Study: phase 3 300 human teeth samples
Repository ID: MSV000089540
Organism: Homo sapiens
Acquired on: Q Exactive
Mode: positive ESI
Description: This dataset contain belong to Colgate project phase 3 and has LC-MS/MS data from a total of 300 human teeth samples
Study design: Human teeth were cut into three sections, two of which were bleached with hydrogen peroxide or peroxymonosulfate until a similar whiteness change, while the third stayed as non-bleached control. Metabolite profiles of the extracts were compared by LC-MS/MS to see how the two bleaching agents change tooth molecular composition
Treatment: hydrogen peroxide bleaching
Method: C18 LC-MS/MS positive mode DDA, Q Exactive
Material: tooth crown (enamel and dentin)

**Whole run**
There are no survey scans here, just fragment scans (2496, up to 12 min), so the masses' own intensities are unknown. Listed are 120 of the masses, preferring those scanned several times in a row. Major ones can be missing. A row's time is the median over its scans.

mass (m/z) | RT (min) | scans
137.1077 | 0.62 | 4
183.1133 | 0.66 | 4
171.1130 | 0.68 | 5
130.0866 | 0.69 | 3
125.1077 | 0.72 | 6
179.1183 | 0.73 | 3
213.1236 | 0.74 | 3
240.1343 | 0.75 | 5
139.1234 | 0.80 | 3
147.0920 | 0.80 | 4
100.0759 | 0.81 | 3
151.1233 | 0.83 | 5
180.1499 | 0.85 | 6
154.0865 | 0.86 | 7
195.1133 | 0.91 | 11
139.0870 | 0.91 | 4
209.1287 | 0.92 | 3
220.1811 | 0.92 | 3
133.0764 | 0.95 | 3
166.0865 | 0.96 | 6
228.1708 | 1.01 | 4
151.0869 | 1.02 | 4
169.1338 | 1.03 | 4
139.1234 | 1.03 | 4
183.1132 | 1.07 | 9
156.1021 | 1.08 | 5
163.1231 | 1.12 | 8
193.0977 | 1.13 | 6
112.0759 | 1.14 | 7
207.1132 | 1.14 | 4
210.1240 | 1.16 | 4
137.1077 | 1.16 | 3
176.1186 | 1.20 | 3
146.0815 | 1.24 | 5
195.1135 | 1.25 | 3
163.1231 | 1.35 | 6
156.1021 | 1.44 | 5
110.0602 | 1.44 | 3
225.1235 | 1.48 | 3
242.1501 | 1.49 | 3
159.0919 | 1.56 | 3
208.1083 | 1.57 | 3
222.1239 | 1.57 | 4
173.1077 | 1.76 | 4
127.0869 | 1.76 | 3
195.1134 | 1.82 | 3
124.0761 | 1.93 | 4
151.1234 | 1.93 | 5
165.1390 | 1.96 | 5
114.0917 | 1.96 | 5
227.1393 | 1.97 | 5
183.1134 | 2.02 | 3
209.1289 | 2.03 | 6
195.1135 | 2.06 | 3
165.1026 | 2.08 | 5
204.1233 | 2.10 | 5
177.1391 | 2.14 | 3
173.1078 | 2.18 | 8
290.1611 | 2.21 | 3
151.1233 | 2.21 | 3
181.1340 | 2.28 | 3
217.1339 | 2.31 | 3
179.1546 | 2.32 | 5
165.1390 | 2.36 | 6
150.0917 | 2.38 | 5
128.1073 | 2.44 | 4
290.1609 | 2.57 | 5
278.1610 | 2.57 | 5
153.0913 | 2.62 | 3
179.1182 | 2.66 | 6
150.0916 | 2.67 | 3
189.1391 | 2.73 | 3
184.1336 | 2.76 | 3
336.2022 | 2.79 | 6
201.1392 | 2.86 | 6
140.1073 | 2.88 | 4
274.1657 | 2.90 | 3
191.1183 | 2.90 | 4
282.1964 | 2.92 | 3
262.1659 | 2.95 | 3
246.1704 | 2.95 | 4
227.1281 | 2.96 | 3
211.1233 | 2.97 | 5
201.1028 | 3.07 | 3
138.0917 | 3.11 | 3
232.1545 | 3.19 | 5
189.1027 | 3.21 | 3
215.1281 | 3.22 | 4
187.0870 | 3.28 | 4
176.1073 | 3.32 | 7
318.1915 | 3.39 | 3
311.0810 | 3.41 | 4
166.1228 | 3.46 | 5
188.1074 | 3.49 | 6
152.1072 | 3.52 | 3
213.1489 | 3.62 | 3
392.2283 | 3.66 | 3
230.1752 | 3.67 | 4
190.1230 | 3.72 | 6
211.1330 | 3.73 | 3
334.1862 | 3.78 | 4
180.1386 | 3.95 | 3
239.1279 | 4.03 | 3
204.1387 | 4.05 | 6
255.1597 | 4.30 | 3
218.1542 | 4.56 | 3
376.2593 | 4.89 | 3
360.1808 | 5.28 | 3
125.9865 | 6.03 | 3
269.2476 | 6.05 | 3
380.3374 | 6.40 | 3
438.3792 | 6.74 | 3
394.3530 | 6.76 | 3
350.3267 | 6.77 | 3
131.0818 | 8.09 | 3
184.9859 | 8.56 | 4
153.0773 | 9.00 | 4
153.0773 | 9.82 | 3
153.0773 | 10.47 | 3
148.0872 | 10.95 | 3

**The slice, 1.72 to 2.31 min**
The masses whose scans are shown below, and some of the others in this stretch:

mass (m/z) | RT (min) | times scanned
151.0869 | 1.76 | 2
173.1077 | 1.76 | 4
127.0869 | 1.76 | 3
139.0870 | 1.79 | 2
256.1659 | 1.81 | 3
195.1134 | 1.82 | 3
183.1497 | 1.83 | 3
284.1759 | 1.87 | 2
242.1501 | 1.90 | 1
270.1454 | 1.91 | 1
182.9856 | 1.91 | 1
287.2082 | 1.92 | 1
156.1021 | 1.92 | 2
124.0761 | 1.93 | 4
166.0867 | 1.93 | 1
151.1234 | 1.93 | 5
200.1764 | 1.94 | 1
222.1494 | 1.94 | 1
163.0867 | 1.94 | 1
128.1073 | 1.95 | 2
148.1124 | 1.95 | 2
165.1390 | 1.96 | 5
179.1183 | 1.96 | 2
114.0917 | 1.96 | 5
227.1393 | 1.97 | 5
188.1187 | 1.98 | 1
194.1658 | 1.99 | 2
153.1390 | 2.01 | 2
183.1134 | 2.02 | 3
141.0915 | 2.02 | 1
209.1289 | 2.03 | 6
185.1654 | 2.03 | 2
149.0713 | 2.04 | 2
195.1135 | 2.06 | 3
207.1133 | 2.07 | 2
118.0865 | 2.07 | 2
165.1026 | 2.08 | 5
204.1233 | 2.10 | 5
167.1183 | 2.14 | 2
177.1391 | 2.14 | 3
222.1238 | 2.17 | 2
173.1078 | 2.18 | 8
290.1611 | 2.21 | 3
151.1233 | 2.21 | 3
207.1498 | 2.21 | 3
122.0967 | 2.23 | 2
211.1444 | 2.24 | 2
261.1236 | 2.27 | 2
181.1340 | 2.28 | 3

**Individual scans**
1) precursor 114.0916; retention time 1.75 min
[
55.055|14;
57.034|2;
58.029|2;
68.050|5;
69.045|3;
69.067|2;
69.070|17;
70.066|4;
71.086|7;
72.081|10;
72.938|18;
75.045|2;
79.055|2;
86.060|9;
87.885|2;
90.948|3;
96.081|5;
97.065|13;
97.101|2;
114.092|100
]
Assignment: Ion C6H12NO+, likely [M+H]+ of C6H11NO; structure open. Confidence 0.82.
Fragment ions: 55.055 = C4H7+ loss of C2H5NO; 57.034 = C3H5O+ loss of C3H7N; 58.029 = C2H4NO+ loss of C4H8; 68.050 = C4H6N+ loss of C2H6O; 69.070 = C5H9+ loss of CH3NO; 70.066 = C4H8N+ loss of C2H4O; 71.086 = C5H11+ loss of HNCO; 72.081 = C4H10N+ loss of C2H2O; 79.055 = C6H7+ loss of H2O + NH3; 86.060 = C4H8NO+ loss of C2H4; 96.081 = C6H10N+ loss of H2O; 97.065 = C6H9O+ loss of NH3; 114.092 = C6H12NO+ (precursor)

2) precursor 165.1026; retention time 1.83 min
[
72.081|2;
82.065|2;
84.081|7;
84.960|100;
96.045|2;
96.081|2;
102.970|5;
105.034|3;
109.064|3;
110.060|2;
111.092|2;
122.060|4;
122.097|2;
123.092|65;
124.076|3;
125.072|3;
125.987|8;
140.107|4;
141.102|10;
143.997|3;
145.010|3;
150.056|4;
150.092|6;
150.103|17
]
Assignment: Ion formula probably C9H13N2O+. Another ion of the same compound would help confirm this. Much of the strong signal is not assigned to this ion.

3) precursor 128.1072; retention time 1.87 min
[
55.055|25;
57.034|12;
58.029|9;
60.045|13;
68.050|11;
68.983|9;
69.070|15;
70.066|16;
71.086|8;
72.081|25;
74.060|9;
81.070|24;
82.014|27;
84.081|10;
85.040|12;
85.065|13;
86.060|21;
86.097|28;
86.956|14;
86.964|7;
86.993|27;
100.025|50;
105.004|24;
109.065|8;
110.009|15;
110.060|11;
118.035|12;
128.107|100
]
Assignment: Ion formula probably C7H14NO+. Confidence 0.84.
Fragment ions: 55.055 = C4H7+ loss of C3H7NO; 57.034 = C3H5O+ loss of C4H9N; 58.029 = C2H4NO+ loss of C5H10; 60.045 = C2H6NO+ loss of C5H8; 68.050 = C4H6N+ loss of C3H8O; 69.070 = C5H9+ loss of C2H5NO; 70.066 = C4H8N+ loss of C3H6O; 71.086 = C5H11+ loss of C2H3NO; 72.081 = C4H10N+ loss of C3H4O; 74.060 = C3H8NO+ loss of C4H6; 81.070 = C6H9+ loss of CH5NO; 84.081 = C5H10N+ loss of C2H4O; 85.065 = C5H9O+ loss of C2H5N; 86.060 = C4H8NO+ loss of C3H6; 86.097 = C5H12N+ loss of C2H2O; 128.107 = C7H14NO+ (precursor)

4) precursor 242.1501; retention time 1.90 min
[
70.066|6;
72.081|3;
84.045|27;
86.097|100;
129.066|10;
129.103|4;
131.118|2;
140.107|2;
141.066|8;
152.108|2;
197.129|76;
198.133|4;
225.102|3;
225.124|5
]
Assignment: [M+H]+ of C11H19N3O3; a weak lead is CC(C)CC1NC(=O)C(CCC(N)=O)NC1=O or something close to it. Confidence 0.51. Class: Carboxylic acids and derivatives.
Fragment ions: 70.066 = C4H8N+ loss of C7H12N2O3; 84.045 = C4H6NO+ loss of C7H14N2O2; 86.097 = C5H12N+ loss of C6H8N2O3; 129.066 = C5H9N2O2+ loss of C6H11NO; 141.066 = C6H9N2O2+ loss of C5H11NO; 197.129 = C10H17N2O2+ loss of CH3NO; 225.124 = C11H17N2O3+ loss of NH3

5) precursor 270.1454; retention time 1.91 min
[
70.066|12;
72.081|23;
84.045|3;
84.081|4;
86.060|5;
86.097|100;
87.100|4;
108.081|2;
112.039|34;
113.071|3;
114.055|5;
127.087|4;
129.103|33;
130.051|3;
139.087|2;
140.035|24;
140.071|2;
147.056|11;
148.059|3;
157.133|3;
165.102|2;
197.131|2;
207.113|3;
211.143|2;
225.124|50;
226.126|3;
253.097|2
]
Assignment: Ion formula probably C12H20N3O4+. Confidence 0.59.
Fragment ions: 70.066 = C4H8N+; 72.081 = C4H10N+ loss of C8H10N2O4; 84.081 = C5H10N+ loss of C7H10N2O4; 86.060 = C4H8NO+ loss of C8H12N2O3; 86.097 = C5H12N+ loss of C7H8N2O4; 112.039 = C5H6NO2+ loss of C7H14N2O2; 114.055 = C5H8NO2+ loss of C7H12N2O2; 127.087 = C6H11N2O+ loss of C6H9NO3; 129.103 = C6H13N2O+ loss of C6H7NO3; 140.035 = C6H6NO3+ loss of C6H14N2O; 147.056 = C8H7N2O+; 225.124 = C11H17N2O3+ loss of CH3NO

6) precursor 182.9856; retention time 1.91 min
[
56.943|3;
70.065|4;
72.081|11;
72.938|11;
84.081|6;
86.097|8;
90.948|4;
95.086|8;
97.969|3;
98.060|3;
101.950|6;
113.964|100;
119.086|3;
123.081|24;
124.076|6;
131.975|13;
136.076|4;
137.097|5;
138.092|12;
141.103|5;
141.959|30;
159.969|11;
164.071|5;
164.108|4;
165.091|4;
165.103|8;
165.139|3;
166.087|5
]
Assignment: Likely iron adduct ion: FeC5H7N2O2+. Confidence 0.70.

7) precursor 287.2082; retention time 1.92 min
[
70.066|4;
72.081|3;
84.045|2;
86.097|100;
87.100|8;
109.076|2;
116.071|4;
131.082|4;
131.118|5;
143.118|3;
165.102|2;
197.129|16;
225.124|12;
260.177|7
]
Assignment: Formula candidates: C13H27N4O3+ 0.18. By mass alone: 86.097 C5H12N+. Commonly read as 86.097 (leucine or isoleucine immonium), though other structures fit.

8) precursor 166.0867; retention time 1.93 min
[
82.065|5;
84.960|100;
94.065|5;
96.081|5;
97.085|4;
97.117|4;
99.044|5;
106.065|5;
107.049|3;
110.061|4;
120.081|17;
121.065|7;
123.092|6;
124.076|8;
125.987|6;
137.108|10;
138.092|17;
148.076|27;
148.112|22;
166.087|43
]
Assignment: Ion C9H12NO2+, likely [M+H]+ of C9H11NO2; structure open.

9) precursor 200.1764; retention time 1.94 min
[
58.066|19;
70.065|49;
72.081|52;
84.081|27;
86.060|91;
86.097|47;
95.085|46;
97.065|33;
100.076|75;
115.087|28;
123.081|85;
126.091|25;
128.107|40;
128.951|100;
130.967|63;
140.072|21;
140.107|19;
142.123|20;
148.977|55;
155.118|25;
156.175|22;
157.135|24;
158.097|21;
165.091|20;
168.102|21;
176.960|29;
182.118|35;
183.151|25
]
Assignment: Ion formula probably C10H22N3O+. Confidence 0.52.
Fragment ions: 58.066 = C3H8N+ loss of C7H14N2O; 70.065 = C4H8N+ loss of C6H14N2O; 72.081 = C4H10N+ loss of C6H12N2O; 84.081 = C5H10N+ loss of C5H12N2O; 86.060 = C4H8NO+ loss of C6H14N2; 86.097 = C5H12N+ loss of C5H10N2O; 95.085 = C7H11+ loss of C3H11N3O; 97.065 = C6H9O+ loss of C4H13N3; 100.076 = C5H10NO+ loss of C5H12N2; 115.087 = C5H11N2O+ loss of C5H11N; 126.091 = C7H12NO+ loss of C3H10N2; 128.107 = C7H14NO+ loss of C3H8N2; 140.107 = C8H14NO+ loss of C2H8N2; 142.123 = C8H16NO+ loss of C2H6N2; 155.118 = C8H15N2O+ loss of C2H7N; 157.135 = C8H17N2O+ loss of C2H5N

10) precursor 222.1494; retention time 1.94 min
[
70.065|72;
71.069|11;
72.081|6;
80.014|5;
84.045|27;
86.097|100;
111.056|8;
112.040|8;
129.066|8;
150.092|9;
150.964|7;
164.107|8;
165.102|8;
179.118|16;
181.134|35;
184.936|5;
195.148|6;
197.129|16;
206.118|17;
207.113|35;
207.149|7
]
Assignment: The ion is C13H20NO2+. This scan alone may not settle the call. Confidence 0.97.
Fragment ions: 70.065 = C4H8N+ loss of C9H12O2; 72.081 = C4H10N+ loss of C9H10O2; 80.014 = C4H2NO+ loss of C9H18O; 84.045 = C4H6NO+ loss of C9H14O; 86.097 = C5H12N+ loss of C8H8O2; 112.040 = C5H6NO2+ loss of C8H14; 150.092 = C9H12NO+ loss of C4H8O; 164.107 = C10H14NO+ loss of C3H6O; 206.118 = C12H16NO2+ loss of CH4

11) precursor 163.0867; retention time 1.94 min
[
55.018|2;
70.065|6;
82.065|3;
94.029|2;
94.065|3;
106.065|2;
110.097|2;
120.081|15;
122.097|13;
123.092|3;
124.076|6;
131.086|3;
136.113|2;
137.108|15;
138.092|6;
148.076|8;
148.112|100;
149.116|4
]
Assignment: The ion is C9H11N2O+. This scan alone may not settle the call. Much of the strong signal is not assigned to this ion.

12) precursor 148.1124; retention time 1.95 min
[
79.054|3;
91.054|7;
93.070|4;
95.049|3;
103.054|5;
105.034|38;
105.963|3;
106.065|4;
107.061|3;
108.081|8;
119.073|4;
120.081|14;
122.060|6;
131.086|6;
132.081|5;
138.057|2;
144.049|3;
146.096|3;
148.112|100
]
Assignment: The ion is C10H14N+. Confidence 0.93.
Fragment ions: 79.054 = C6H7+ loss of C4H7N; 91.054 = C7H7+ loss of C3H7N; 93.070 = C7H9+ loss of C3H5N; 103.054 = C8H7+ loss of C2H7N; 106.065 = C7H8N+ loss of C3H6; 108.081 = C7H10N+ loss of C3H4; 119.073 = C8H9N+•; 120.081 = C8H10N+ loss of C2H4; 131.086 = C10H11+ loss of NH3; 132.081 = C9H10N+ loss of CH4; 148.112 = C10H14N+ (precursor)

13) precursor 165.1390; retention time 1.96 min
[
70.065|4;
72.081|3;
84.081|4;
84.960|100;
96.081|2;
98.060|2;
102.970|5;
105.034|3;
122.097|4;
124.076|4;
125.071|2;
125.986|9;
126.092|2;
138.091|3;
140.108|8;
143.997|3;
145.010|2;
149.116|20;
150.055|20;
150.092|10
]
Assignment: The ion is C10H17N2+. This scan alone may not settle the call. Much of the strong signal is not assigned to this ion.

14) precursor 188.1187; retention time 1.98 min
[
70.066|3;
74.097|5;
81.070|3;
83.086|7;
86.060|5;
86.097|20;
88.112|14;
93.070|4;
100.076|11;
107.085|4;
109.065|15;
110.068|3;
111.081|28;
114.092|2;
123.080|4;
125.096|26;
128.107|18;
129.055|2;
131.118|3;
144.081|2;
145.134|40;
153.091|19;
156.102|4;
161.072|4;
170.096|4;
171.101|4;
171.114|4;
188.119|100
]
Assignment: By mass alone: 144.081 C10H10N+, 125.096 C8H13O+, 123.080 C8H11O+, 111.081 C7H11O+, 109.065 C7H9O+, 107.085 C8H11+, 93.070 C7H9+, 88.112 C5H14N+, 86.097 C5H12N+, 83.086 C6H11+, 81.070 C6H9+, 74.097 C4H12N+, 70.066 C4H8N+. Commonly read as 86.097 (leucine or isoleucine immonium), though other structures fit.

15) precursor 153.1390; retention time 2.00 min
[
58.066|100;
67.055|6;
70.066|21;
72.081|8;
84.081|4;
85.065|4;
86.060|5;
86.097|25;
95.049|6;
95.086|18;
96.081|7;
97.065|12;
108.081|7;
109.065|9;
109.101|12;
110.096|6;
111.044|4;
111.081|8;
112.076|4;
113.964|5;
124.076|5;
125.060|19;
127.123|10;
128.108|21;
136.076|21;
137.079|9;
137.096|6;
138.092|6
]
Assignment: Ion formula probably C9H17N2+. Confidence 0.84.
Fragment ions: 58.066 = C3H8N+ loss of C6H9N; 67.055 = C5H7+ loss of C4H10N2; 70.066 = C4H8N+ loss of C5H9N; 72.081 = C4H10N+ loss of C5H7N; 84.081 = C5H10N+ loss of C4H7N; 86.097 = C5H12N+ loss of C4H5N; 95.086 = C7H11+ loss of C2H6N2; 96.081 = C6H10N+ loss of C3H7N; 108.081 = C7H10N+ loss of C2H7N; 109.101 = C8H13+ loss of CH4N2; 110.096 = C7H12N+ loss of C2H5N; 127.123 = C7H15N2+ loss of C2H2

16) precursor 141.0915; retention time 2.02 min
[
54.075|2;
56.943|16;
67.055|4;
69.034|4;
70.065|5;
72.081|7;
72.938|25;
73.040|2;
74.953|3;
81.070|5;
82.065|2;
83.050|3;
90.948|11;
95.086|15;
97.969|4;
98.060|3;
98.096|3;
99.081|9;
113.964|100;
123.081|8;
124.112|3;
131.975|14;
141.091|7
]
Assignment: Ion C8H13O2+, likely [M+H]+ of C8H12O2; structure open. Much of the strong signal is not assigned to this ion.

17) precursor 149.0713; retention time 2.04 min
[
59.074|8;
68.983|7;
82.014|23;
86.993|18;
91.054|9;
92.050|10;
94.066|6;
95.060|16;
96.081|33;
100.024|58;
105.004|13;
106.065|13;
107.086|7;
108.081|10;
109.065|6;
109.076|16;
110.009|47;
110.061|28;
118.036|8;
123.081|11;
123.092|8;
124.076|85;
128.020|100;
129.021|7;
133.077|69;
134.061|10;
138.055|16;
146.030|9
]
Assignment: The ion is C8H9N2O+. This scan alone may not settle the call. Much of the strong signal is not assigned to this ion.

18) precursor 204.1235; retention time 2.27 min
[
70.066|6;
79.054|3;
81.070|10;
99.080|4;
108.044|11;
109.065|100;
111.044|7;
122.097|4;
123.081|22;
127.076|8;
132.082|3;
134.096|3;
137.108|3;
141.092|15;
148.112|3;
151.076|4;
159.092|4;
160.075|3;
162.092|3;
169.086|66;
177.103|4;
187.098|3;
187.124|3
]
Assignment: The ion is C9H18NO4+. Confidence 1.00.
Fragment ions: 81.070 = C6H9+ loss of C3H9NO4; 109.065 = C7H9O+; 111.044 = C6H7O2+; 123.081 = C8H11O+; 127.076 = C7H11O2+ loss of C2H7NO2; 141.092 = C8H13O2+ loss of CH5NO2; 151.076 = C9H11O2+ loss of 2 H2O + NH3; 169.086 = C9H13O3+ loss of H2O + NH3

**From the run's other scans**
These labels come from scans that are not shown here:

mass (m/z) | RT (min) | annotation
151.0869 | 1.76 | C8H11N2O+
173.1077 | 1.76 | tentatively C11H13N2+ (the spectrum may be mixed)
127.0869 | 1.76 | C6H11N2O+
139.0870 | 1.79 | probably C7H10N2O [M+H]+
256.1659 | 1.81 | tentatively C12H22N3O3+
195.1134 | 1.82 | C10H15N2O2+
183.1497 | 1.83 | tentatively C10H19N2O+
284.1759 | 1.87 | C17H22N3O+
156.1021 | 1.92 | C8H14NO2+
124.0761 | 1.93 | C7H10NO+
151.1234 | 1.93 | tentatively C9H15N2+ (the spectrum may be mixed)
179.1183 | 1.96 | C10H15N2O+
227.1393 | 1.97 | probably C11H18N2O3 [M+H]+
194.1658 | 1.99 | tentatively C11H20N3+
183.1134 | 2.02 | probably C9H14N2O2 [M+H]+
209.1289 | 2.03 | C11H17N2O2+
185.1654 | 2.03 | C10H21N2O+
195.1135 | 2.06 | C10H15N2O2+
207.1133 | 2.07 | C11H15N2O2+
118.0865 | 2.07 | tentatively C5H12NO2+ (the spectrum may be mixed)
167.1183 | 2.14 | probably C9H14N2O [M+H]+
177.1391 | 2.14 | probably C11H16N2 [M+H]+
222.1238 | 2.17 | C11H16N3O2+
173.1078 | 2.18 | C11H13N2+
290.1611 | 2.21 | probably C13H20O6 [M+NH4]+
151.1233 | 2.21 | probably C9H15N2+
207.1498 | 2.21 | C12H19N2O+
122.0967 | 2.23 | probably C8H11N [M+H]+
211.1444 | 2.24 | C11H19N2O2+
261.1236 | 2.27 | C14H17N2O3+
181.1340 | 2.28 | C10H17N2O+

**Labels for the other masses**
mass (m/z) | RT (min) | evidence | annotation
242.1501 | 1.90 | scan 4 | tentatively CC(C)CC1NC(=O)C(CCC(N)=O)NC1=O or an isomer, C11H19N3O3 [M+H]+
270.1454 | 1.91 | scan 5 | tentatively C12H20N3O4+
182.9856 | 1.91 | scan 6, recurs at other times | probably an iron adduct ion (perhaps background, or a peak's tail)
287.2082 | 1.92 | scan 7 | unknown
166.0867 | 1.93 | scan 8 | probably C9H11NO2 [M+H]+
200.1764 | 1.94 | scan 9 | tentatively C10H22N3O+
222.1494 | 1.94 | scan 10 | probably C13H20NO2+
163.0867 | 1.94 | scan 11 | probably C9H11N2O+ (the spectrum may be mixed)
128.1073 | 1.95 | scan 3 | tentatively C7H14NO+
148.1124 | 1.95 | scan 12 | C10H14N+
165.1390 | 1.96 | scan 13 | probably C10H17N2+ (the spectrum may be mixed)
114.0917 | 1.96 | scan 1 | probably C6H11NO [M+H]+
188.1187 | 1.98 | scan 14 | unknown
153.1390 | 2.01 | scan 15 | tentatively C9H17N2+
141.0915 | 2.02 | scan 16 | probably C8H12O2 [M+H]+ (the spectrum may be mixed)
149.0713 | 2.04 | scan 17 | probably C8H9N2O+ (the spectrum may be mixed)
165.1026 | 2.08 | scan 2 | tentatively C9H13N2O+ (the spectrum may be mixed)
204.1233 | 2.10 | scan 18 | C9H18NO4+